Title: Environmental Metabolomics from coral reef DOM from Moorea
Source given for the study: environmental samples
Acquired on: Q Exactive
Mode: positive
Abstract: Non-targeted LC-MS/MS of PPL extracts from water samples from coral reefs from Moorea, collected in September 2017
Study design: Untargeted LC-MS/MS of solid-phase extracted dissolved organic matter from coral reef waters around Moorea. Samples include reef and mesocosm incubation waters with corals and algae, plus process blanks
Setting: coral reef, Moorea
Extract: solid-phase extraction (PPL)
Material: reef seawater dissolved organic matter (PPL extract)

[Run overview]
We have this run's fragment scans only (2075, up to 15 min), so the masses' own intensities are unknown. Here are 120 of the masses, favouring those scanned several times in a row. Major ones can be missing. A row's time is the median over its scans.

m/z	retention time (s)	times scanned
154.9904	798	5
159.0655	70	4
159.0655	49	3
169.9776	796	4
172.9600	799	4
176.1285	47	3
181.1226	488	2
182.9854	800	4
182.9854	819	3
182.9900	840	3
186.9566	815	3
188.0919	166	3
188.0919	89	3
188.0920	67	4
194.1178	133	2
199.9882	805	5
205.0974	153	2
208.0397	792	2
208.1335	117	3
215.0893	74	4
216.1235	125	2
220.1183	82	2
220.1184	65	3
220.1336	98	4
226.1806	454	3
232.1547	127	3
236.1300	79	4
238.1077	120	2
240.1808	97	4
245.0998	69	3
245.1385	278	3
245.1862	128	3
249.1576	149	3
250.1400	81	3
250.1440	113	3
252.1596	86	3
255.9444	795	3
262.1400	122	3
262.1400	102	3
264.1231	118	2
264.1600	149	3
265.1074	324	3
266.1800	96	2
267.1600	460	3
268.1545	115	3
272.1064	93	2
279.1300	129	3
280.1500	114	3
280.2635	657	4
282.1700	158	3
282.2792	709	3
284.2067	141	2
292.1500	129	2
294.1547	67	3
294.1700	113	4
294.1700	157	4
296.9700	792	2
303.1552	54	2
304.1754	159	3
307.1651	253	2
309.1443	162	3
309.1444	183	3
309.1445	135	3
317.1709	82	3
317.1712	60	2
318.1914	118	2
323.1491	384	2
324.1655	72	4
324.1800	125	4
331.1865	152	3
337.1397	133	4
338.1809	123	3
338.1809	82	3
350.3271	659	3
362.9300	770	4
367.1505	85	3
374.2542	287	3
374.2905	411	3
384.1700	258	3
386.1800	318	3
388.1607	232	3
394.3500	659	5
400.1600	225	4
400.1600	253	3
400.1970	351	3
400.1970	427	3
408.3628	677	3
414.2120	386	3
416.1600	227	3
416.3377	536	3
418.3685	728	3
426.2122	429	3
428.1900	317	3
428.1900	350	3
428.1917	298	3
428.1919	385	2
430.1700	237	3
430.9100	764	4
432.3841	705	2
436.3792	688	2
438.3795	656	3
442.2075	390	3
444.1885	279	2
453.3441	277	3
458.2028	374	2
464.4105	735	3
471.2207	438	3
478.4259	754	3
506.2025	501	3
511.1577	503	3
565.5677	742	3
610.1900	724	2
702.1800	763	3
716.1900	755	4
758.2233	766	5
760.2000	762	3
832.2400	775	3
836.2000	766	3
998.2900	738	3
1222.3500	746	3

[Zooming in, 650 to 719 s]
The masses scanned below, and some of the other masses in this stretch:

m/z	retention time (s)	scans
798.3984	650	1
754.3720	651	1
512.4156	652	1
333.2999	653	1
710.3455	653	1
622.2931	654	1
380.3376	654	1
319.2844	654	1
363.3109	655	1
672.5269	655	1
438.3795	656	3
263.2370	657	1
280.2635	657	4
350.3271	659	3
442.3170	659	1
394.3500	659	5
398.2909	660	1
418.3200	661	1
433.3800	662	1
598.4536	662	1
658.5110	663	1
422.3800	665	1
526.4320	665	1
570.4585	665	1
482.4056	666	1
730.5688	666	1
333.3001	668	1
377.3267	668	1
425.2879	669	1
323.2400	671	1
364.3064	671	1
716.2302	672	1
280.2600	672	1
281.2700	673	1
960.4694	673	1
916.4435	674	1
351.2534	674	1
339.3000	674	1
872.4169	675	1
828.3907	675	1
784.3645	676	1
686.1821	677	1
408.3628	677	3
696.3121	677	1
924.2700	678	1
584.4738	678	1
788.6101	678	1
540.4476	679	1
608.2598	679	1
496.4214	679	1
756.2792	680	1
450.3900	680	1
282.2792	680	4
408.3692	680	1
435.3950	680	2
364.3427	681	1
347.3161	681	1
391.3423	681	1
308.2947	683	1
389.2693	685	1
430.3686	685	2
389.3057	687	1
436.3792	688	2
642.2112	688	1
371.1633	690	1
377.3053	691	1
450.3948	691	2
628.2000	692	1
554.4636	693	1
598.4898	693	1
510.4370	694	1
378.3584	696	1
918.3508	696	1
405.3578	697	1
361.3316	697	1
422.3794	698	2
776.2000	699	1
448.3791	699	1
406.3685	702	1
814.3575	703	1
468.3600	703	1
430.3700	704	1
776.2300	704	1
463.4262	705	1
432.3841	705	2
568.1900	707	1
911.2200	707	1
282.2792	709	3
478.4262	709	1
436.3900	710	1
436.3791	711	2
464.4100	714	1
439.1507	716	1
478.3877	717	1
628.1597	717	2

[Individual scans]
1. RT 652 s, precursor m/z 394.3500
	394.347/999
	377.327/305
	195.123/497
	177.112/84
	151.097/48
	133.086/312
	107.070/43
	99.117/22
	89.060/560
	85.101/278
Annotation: Small ions: 151.097 C6H15O4+, 133.086 C6H13O3+, 107.070 C4H11O3+, 89.060 C4H9O2+, 85.101 C6H13+. Possible markers: 133.086 (polyethylene glycol unit), 89.060 (polyethylene glycol unit). No formula scored well. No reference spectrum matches.

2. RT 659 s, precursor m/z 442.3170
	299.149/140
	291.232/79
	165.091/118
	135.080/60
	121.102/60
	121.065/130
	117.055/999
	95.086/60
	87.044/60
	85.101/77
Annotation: Tentatively CCCCCCCCCc1ccc(OCCOCCOCCOCC(=O)OC)cc1 or a related isomer (C24H40O6, [M+NH4]+).
Fragment ions:
- 85.101: C6H13+
- 87.044: C4H7O2+
- 95.086: C7H11+
- 117.055: C5H9O3+
- 121.065: C8H9O+
- 121.102: C9H13+
- 135.080: C9H11O+
- 165.091: C10H13O2+
- 291.232: C19H31O2+
- 299.149: C15H23O6+
Possible structures for C24H40O6 [M+NH4]+ (probability):
- CCCCCCCCCc1ccc(OCCOCCOCCOCC(=O)OC)cc1 0.17
- other 0.83

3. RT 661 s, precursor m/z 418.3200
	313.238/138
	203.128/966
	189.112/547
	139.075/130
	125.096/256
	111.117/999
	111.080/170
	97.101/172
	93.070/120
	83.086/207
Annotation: Small ions: 139.075 C8H11O2+, 125.096 C8H13O+, 111.117 C8H15+, 111.080 C7H11O+, 97.101 C7H13+, 93.070 C7H9+, 83.086 C6H11+. No formula scored well. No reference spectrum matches.

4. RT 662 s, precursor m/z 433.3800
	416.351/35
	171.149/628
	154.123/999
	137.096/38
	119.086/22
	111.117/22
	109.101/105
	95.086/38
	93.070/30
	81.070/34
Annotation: Ion formula C27H49N2O2+; adduct and structure open.
Fragment ions:
- 109.101: C8H13+
- 154.123: C9H16NO+
- 171.149: C9H19N2O+

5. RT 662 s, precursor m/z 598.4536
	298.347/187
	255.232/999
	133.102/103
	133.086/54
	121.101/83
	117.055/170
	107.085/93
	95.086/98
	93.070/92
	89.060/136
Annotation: Ion C30H64NO10+, likely [M+NH4]+ of C30H60O10; structure open.
Fragment ions:
- 89.060: C4H9O2+
- 93.070: C7H9+
- 95.086: C7H11+
- 107.085: C8H11+
- 117.055: C5H9O3+
- 121.101: C9H13+
- 133.086: C6H13O3+
- 133.102: C10H13+
- 255.232: C16H31O2+
- 298.347: C20H44N+
Possible structures for C30H60O10 [M+NH4]+ (probability):
- CCCCCCCCCCCCCC(=O)OCCOCCOCCOCCOCCOCCOCCOCCO 0.27
- other 0.73

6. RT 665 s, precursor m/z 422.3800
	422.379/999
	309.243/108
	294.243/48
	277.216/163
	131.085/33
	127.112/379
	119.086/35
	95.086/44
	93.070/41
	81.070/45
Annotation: Small ions: 131.085 C10H11+, 127.112 C8H15O+, 119.086 C9H11+, 95.086 C7H11+, 93.070 C7H9+, 81.070 C6H9+. No formula scored well. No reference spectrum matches.

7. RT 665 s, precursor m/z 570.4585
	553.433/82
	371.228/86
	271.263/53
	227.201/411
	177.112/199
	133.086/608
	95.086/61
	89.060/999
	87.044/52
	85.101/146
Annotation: Ion C29H64NO9+, likely [M+NH4]+ of C29H60O9; structure open. Class: Organooxygen compounds.
Fragment ions:
- 85.101: C6H13+
- 87.044: C4H7O2+
- 89.060: C4H9O2+
- 95.086: C7H11+
- 133.086: C6H13O3+
- 177.112: C8H17O4+
- 227.201: C14H27O2+
- 271.263: C17H35O2+
- 371.228: C16H35O9+
- 553.433: C29H61O9+ loss of NH3

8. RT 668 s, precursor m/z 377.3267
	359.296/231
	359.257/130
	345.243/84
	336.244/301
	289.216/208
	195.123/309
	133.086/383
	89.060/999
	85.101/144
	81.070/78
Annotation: Ion C21H45O5+, likely [M+H]+ of C21H44O5; structure open. Class: Organooxygen compounds.
Fragment ions:
- 81.070: C6H9+
- 85.101: C6H13+
- 195.123: C8H19O5+
Possible structures for C21H44O5 [M+H]+ (probability):
- 2-[2-[2-(2-tridecoxyethoxy)ethoxy]ethoxy]ethanol, CCCCCCCCCCCCCOCCOCCOCCOCCO 0.51
- other 0.49

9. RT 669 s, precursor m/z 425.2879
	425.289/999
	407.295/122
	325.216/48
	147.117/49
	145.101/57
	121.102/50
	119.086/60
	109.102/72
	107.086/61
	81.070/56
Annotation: Ion formula C22H42NaO6+; adduct and structure open. A better scan would help confirm this.
Fragment ions:
- 81.070: C6H9+
- 107.086: C8H11+
- 109.102: C8H13+
- 119.086: C9H11+
- 121.102: C9H13+
- 145.101: C11H13+
- 147.117: C11H15+
- 425.289: precursor

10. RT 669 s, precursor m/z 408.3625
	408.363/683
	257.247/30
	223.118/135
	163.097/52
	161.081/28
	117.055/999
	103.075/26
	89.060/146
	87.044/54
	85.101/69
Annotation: Small ions: 163.097 C7H15O4+, 117.055 C5H9O3+, 89.060 C4H9O2+, 87.044 C4H7O2+, 85.101 C6H13+. No formula scored well. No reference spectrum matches.

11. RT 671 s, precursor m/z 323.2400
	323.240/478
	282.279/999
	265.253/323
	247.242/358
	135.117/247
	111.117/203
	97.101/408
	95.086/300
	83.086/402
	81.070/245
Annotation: Small ions: 135.117 C10H15+, 111.117 C8H15+, 97.101 C7H13+, 95.086 C7H11+, 83.086 C6H11+, 81.070 C6H9+. No formula scored well. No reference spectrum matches.

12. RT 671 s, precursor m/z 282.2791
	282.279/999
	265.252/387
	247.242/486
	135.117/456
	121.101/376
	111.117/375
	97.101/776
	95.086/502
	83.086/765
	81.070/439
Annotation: Ion formula C18H36NO+; adduct and structure open. Class: Fatty Acyls.
Fragment ions:
- 81.070: C6H9+
- 83.086: C6H11+
- 95.086: C7H11+
- 97.101: C7H13+
- 111.117: C8H15+
- 121.101: C9H13+
- 135.117: C10H15+
- 247.242: C18H31+ loss of H2O + NH3
- 265.252: C18H33O+ loss of NH3
- 282.279: precursor

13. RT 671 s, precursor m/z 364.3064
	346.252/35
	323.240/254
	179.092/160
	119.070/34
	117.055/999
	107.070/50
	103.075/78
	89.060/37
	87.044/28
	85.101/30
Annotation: Small ions: 117.055 C5H9O3+, 107.070 C4H11O3+, 103.075 C5H11O2+. Candidate ion formulas, none certain: C19H42NO5+, score 0.44. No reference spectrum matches.

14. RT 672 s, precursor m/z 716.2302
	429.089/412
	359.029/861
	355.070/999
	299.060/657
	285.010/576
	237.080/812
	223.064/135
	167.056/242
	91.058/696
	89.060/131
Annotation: Reads as siloxane background ion.

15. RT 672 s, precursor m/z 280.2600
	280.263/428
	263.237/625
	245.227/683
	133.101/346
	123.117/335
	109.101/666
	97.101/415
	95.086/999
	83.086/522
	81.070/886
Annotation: No formula scored well. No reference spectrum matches.

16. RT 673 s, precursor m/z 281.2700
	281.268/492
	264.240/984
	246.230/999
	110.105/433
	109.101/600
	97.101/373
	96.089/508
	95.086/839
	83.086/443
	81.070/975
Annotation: Small ions: 81.070 C6H9+. No formula scored well. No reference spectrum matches.

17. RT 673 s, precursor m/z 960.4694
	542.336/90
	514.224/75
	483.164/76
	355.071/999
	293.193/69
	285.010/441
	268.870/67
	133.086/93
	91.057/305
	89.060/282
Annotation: Small ions: 133.086 C6H13O3+, 89.060 C4H9O2+. Possible markers: 89.060 (polyethylene glycol unit). No formula scored well. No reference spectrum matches.

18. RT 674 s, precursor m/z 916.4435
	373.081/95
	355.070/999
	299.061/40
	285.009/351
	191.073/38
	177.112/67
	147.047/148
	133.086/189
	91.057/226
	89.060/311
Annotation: Small ions: 133.086 C6H13O3+, 89.060 C4H9O2+. Possible markers: 133.086 (polyethylene glycol unit), 89.060 (polyethylene glycol unit). No formula scored well. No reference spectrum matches.

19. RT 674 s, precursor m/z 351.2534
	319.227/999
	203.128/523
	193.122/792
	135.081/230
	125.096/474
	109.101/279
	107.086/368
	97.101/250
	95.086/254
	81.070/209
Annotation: Tentatively methyl 9-(3,4-dimethyl-5-pentylfuran-2-yl)-9-oxononanoate, CCCCCc1oc(C(=O)CCCCCCCC(=O)OC)c(C)c1C or a related isomer (C21H34O4, [M+H]+). Class: Fatty Acyls.
Fragment ions:
- 81.070: C6H9+
- 95.086: C7H11+
- 97.101: C7H13+
- 107.086: C8H11+
- 109.101: C8H13+
- 125.096: C8H13O+
- 135.081: C9H11O+
- 193.122: C12H17O2+
- 203.128: C10H19O4+
- 319.227: C20H31O3+ loss of CH4O
Possible structures for C21H34O4 [M+H]+ (probability):
- methyl 9-(3,4-dimethyl-5-pentylfuran-2-yl)-9-oxononanoate, CCCCCc1oc(C(=O)CCCCCCCC(=O)OC)c(C)c1C 0.18
- other 0.82

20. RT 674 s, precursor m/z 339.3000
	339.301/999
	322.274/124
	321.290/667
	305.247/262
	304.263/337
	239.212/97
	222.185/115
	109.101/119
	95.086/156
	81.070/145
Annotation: Ion C20H39N2O2+, likely [M+H]+ of C20H38N2O2; structure open.
Fragment ions:
- 81.070: C6H9+
- 95.086: C7H11+
- 109.101: C8H13+
- 222.185: C14H24NO+
- 239.212: C14H27N2O+
- 304.263: C20H34NO+ loss of H2O + NH3
- 321.290: C20H37N2O+ loss of H2O
- 322.274: C20H36NO2+ loss of NH3
- 339.301: precursor

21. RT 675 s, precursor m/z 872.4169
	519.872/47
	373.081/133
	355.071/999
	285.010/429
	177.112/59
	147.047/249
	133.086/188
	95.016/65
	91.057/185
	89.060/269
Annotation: Reads as siloxane background ion.

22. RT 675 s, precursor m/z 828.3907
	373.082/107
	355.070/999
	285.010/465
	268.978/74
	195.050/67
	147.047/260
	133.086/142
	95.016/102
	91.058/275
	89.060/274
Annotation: Small ions: 133.086 C6H13O3+, 89.060 C4H9O2+. Possible markers: 89.060 (polyethylene glycol unit). No formula scored well. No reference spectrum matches.

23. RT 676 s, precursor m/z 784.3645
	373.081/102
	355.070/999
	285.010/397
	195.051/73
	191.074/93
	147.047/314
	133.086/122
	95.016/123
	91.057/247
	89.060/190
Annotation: Small ions: 133.086 C6H13O3+, 89.060 C4H9O2+. Possible markers: 89.060 (polyethylene glycol unit). No formula scored well. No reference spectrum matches.

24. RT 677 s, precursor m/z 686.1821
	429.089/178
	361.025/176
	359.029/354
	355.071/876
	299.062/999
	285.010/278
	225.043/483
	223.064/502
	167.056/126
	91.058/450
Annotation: Reads as siloxane background ion.

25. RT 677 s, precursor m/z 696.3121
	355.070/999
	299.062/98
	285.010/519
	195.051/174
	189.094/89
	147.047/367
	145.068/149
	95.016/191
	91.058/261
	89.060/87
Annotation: Small ions: 89.060 C4H9O2+. No formula scored well. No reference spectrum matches.

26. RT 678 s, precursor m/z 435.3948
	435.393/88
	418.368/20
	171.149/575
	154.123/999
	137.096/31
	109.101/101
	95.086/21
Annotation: Ion formula C27H51N2O2+; adduct and structure open.
Fragment ions:
- 109.101: C8H13+
- 154.123: C9H16NO+
- 171.149: C9H19N2O+
- 435.393: precursor

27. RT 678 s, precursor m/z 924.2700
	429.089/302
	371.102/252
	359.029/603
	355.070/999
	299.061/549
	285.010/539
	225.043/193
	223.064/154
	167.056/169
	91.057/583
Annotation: Reads as siloxane background ion.

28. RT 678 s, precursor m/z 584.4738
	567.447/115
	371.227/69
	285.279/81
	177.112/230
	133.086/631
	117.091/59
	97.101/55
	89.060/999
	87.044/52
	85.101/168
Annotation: Tentatively CCCCCCCCCCCCCCOCCOCCOCCOCCOCCOCCOCCOCCO or a related isomer (C30H62O9, [M+NH4]+). Class: Organooxygen compounds.
Fragment ions:
- 85.101: C6H13+
- 87.044: C4H7O2+
- 89.060: C4H9O2+
- 97.101: C7H13+
- 117.091: C6H13O2+
- 133.086: C6H13O3+
- 177.112: C8H17O4+
- 285.279: C18H37O2+
- 371.227: C16H35O9+
- 567.447: C30H63O9+ loss of NH3

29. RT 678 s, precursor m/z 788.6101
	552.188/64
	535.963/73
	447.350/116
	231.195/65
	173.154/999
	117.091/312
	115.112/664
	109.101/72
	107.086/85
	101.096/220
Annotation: Ion C40H86NO13+, likely [M+NH4]+ of C40H82O13; structure open. Class: Organooxygen compounds.
Fragment ions:
- 101.096: C6H13O+
- 107.086: C8H11+
- 109.101: C8H13+
- 115.112: C7H15O+
- 117.091: C6H13O2+
- 173.154: C10H21O2+
- 231.195: C13H27O3+
Possible structures for C40H82O13 [M+NH4]+ (probability):
- CCCCOCC(C)OCC(C)OCC(C)OCC(C)OCC(C)OCC(C)OCC(C)OCC(C)OCC(C)OCC(C)OCC(C)OCC(C)O 0.49
- CCCCOC(C)COC(C)COC(C)COC(C)COC(C)COC(C)COC(C)COC(C)COC(C)COC(C)COC(C)COC(C)CO 0.15
- other 0.36

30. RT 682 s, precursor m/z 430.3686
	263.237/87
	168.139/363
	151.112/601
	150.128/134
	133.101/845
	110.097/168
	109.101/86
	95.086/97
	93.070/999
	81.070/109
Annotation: Ion formula C28H48NO2+; adduct and structure open.
Fragment ions:
- 81.070: C6H9+
- 93.070: C7H9+
- 95.086: C7H11+
- 109.101: C8H13+
- 110.097: C7H12N+
- 133.101: C10H13+
- 150.128: C10H16N+
- 151.112: C10H15O+
- 168.139: C10H18NO+
- 263.237: C18H31O+

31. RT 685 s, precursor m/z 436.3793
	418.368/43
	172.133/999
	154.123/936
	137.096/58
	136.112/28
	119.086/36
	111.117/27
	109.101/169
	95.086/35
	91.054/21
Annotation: Level 3: related to FA 18:1 amide of gamma-aminobutyric acid, with +C5H8 (+68.0626 Da). (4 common, 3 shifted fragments) Likely C27H49NO3, observed as [M+H]+. The link is tentative.
Fragment ions:
- 95.086: C7H11+
- 109.101: C8H13+
- 137.096: C9H13O+
- 154.123: C9H16NO+
- 172.133: C9H18NO2+

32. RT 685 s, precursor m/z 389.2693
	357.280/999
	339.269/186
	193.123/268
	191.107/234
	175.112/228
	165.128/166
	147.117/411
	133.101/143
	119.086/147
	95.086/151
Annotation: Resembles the [M+H-H2O]+ spectrum of ChenoDeoxyCholic acid (CC(CCC(=O)O)C1CCC2C3C(O)CC4CC(O)CCC4(C)C3CCC12C, m/z 375.2894); the precursor differs by +O -H2. 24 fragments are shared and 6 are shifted. That gives C24H37O4+. The link is tentative.
Fragment ions:
- 95.086: C7H11+
- 119.086: C9H11+
- 133.101: C10H13+
- 147.117: C11H15+
- 175.112: C12H15O+
- 191.107: C12H15O2+
- 193.123: C12H17O2+

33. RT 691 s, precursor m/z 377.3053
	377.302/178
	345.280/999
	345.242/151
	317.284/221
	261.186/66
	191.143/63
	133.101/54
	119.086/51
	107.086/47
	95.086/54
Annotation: Ion formula C24H41O3+; adduct and structure open.
Fragment ions:
- 95.086: C7H11+
- 107.086: C8H11+
- 119.086: C9H11+
- 133.101: C10H13+
- 191.143: C13H19O+
- 261.186: C17H25O2+
- 317.284: C22H37O+ loss of C2H4O2
- 345.280: C23H37O2+ loss of CH4O
- 377.302: precursor

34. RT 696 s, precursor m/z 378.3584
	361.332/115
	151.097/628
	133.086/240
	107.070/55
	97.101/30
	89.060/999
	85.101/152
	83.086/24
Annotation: Tentatively 2-[2-(2-pentadecoxyethoxy)ethoxy]ethanol, CCCCCCCCCCCCCCCOCCOCCOCCO or a related isomer (C21H44O4, [M+NH4]+). Class: Organooxygen compounds.
Fragment ions:
- 85.101: C6H13+
- 107.070: C4H11O3+
- 151.097: C6H15O4+
- 361.332: C21H45O4+ loss of NH3

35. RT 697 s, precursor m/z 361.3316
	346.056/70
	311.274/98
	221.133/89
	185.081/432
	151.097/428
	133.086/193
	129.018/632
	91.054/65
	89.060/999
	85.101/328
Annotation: Appears at about the same time as scan 34, and the two masses fit one molecule, C21H44O4, as [M+NH4]+ there and [M+H]+ here. The ion is then C21H45O4+.
Fragment ions:
- 85.101: C6H13+
- 91.054: C7H7+
- 151.097: C6H15O4+
Possible structures for C21H44O4 [M+H]+ (probability):
- 2-[2-(2-pentadecoxyethoxy)ethoxy]ethanol, CCCCCCCCCCCCCCCOCCOCCOCCO 0.43
- other 0.57

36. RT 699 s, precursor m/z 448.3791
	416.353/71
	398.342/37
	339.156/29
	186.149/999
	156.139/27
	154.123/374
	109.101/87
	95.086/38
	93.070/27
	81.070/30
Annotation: Ion formula probably C28H50NO3+.
Fragment ions:
- 109.101: C8H13+
- 154.123: C9H16NO+
- 186.149: C10H20NO2+
- 416.353: C27H46NO2+ loss of CH4O

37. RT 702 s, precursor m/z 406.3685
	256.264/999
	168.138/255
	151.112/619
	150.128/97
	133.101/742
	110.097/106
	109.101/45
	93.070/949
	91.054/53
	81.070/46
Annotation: Ion formula C26H48NO2+; adduct and structure open.
Fragment ions:
- 81.070: C6H9+
- 91.054: C7H7+
- 93.070: C7H9+
- 109.101: C8H13+
- 110.097: C7H12N+
- 133.101: C10H13+
- 150.128: C10H16N+
- 151.112: C10H15O+
- 168.138: C10H18NO+
- 256.264: C16H34NO+

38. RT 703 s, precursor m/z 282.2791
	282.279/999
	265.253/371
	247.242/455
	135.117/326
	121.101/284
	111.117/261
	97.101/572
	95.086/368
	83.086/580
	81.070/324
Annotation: Ion formula C18H36NO+; adduct and structure open. Class: Fatty Acyls.
Fragment ions:
- 81.070: C6H9+
- 83.086: C6H11+
- 95.086: C7H11+
- 97.101: C7H13+
- 111.117: C8H15+
- 121.101: C9H13+
- 135.117: C10H15+
- 247.242: C18H31+ loss of H2O + NH3
- 265.253: C18H33O+ loss of NH3
- 282.279: precursor

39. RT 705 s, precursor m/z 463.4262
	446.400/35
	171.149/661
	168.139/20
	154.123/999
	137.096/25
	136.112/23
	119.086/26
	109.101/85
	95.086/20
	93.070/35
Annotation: Ion C29H55N2O2+, likely [M+H]+ of C29H54N2O2; structure open.
Fragment ions:
- 109.101: C8H13+
- 154.123: C9H16NO+
- 171.149: C9H19N2O+

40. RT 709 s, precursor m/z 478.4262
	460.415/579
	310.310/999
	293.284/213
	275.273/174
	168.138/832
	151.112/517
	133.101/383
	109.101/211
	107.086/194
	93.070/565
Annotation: Ion C30H56NO3+, likely [M+H]+ of C30H55NO3; structure open.
Fragment ions:
- 93.070: C7H9+
- 107.086: C8H11+
- 109.101: C8H13+
- 133.101: C10H13+
- 151.112: C10H15O+
- 168.138: C10H18NO+
- 275.273: C20H35+
- 293.284: C20H37O+
- 310.310: C20H40NO+
- 460.415: C30H54NO2+ loss of H2O

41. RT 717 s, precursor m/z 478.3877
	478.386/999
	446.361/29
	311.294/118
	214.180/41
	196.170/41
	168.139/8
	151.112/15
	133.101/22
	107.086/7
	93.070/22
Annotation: Ion formula C27H53NNaO4+; adduct and structure open. Another ion of the same compound would help confirm this.
Fragment ions:
- 93.070: C7H9+
- 107.086: C8H11+
- 133.101: C10H13+
- 151.112: C10H15O+
- 168.139: C10H18NO+
- 196.170: C12H22NO+
- 214.180: C12H24NO2+
- 311.294: C20H39O2+
- 446.361: C26H49NNaO3+ loss of CH4O
- 478.386: precursor

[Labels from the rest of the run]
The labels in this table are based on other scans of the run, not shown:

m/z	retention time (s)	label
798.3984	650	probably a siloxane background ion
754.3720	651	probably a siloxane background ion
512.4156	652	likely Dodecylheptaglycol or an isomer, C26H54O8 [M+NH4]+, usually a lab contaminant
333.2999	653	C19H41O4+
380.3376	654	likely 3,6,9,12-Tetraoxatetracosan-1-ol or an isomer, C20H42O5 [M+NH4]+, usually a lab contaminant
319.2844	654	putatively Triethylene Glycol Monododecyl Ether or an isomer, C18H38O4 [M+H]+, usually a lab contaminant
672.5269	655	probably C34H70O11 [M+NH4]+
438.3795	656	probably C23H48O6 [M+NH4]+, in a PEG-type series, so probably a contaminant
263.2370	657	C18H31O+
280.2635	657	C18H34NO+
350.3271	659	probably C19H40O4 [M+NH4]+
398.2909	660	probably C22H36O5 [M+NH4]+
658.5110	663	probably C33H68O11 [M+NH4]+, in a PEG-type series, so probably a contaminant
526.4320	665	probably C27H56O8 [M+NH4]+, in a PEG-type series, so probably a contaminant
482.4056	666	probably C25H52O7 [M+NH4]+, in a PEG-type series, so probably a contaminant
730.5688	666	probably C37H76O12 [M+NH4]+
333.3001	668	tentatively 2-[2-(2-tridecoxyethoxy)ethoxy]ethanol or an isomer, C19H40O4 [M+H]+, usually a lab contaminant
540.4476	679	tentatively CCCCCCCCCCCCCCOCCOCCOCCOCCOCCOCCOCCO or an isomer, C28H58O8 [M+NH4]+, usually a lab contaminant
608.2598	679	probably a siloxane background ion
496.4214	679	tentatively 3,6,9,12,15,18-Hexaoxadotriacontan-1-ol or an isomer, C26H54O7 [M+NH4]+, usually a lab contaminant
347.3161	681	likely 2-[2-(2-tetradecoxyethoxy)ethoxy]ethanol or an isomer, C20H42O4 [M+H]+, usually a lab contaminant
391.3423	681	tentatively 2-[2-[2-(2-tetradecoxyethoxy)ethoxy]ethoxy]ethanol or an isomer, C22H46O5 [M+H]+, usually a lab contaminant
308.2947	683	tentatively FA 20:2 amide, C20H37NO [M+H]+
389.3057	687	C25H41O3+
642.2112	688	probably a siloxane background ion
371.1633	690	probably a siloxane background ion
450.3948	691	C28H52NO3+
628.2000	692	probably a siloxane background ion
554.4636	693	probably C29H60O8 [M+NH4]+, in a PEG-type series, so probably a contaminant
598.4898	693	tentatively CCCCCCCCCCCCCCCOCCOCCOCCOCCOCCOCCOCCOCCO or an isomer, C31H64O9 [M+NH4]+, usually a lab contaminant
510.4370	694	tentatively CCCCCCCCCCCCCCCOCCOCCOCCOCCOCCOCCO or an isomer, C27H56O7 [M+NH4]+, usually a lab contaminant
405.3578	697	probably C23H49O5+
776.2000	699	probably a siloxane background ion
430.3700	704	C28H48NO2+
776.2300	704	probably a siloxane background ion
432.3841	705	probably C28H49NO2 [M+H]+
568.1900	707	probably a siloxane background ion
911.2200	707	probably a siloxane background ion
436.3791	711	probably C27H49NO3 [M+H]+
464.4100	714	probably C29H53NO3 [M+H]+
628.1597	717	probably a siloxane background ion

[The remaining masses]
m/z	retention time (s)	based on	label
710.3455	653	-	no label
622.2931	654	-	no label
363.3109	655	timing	probably [M+H]+ of the molecule that gives 380.3376 (likely 3,6,9,12-Tetraoxatetracosan-1-ol or an isomer), usually a lab contaminant
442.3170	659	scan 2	tentatively CCCCCCCCCc1ccc(OCCOCCOCCOCC(=O)OC)cc1 or an isomer, C24H40O6 [M+NH4]+, usually a lab contaminant
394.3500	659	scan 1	no label
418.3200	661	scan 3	no label
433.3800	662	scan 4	C27H49N2O2+
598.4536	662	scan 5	probably C30H60O10 [M+NH4]+
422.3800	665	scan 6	no label
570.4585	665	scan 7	probably C29H60O9 [M+NH4]+, in a PEG-type series, so probably a contaminant
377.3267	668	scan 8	probably C21H44O5 [M+H]+
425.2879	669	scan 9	probably C22H42NaO6+
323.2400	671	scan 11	no label
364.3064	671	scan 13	no label
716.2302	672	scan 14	probably a siloxane background ion
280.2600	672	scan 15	no label
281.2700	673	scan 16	no label
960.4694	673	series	likely a PEG-type polymer or detergent, one of a series with steps of C2H4O
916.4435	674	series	likely a PEG-type polymer or detergent, one of a series with steps of C2H4O
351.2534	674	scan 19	tentatively methyl 9-(3,4-dimethyl-5-pentylfuran-2-yl)-9-oxononanoate or an isomer, C21H34O4 [M+H]+
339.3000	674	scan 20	probably C20H38N2O2 [M+H]+
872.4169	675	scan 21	probably a siloxane background ion, in a PEG-type series, so probably a contaminant
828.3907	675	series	likely a PEG-type polymer or detergent, one of a series with steps of C2H4O
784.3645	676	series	likely a PEG-type polymer or detergent, one of a series with steps of C2H4O
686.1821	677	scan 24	probably a siloxane background ion
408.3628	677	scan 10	no label
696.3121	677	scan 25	no label
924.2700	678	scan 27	probably a siloxane background ion
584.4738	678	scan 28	tentatively CCCCCCCCCCCCCCOCCOCCOCCOCCOCCOCCOCCOCCO or an isomer, C30H62O9 [M+NH4]+, usually a lab contaminant
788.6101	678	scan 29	probably C40H82O13 [M+NH4]+
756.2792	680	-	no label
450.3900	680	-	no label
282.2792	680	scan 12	C18H36NO+
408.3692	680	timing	probably [M+NH4]+ of the molecule that gives 391.3423 (C22H46O5), usually a lab contaminant
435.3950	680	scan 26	C27H51N2O2+
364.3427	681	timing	probably [M+NH4]+ of the molecule that gives 347.3161 (likely 2-[2-(2-tetradecoxyethoxy)ethoxy]ethanol or an isomer), usually a lab contaminant
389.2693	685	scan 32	C24H37O4+
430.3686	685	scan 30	C28H48NO2+
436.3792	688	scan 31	probably C27H49NO3 [M+H]+
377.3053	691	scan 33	C24H41O3+
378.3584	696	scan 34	tentatively 2-[2-(2-pentadecoxyethoxy)ethoxy]ethanol or an isomer, C21H44O4 [M+NH4]+, usually a lab contaminant
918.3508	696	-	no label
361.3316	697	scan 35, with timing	probably [M+H]+ of the molecule that gives 378.3584 (tentatively 2-[2-(2-pentadecoxyethoxy)ethoxy]ethanol or an isomer), usually a lab contaminant
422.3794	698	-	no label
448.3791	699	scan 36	tentatively C28H50NO3+
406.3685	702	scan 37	C26H48NO2+
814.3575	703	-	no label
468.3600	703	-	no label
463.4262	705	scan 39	probably C29H54N2O2 [M+H]+
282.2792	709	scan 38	C18H36NO+
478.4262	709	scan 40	probably C30H55NO3 [M+H]+
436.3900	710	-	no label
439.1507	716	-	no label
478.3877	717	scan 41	probably C27H53NNaO4+

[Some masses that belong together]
- At 654 s, 2 masses probably come from one molecule, likely 3,6,9,12-Tetraoxatetracosan-1-ol or an isomer (C20H42O5), usually a lab contaminant: 380.3376 [M+NH4]+ and 363.3109 [M+H]+.
- At 681 s, 2 masses probably come from one molecule, likely 2-[2-(2-tetradecoxyethoxy)ethoxy]ethanol or an isomer (C20H42O4), usually a lab contaminant: 347.3161 [M+H]+ and 364.3427 [M+NH4]+.
- At 681 s, 2 masses probably come from one molecule, tentatively 2-[2-[2-(2-tetradecoxyethoxy)ethoxy]ethoxy]ethanol or an isomer (C22H46O5), usually a lab contaminant: 391.3423 [M+H]+ and 408.3692 [M+NH4]+.
- At 696 s, 2 masses probably come from one molecule, tentatively 2-[2-(2-pentadecoxyethoxy)ethoxy]ethanol or an isomer (C21H44O4), usually a lab contaminant: 378.3584 [M+NH4]+ and 361.3316 [M+H]+.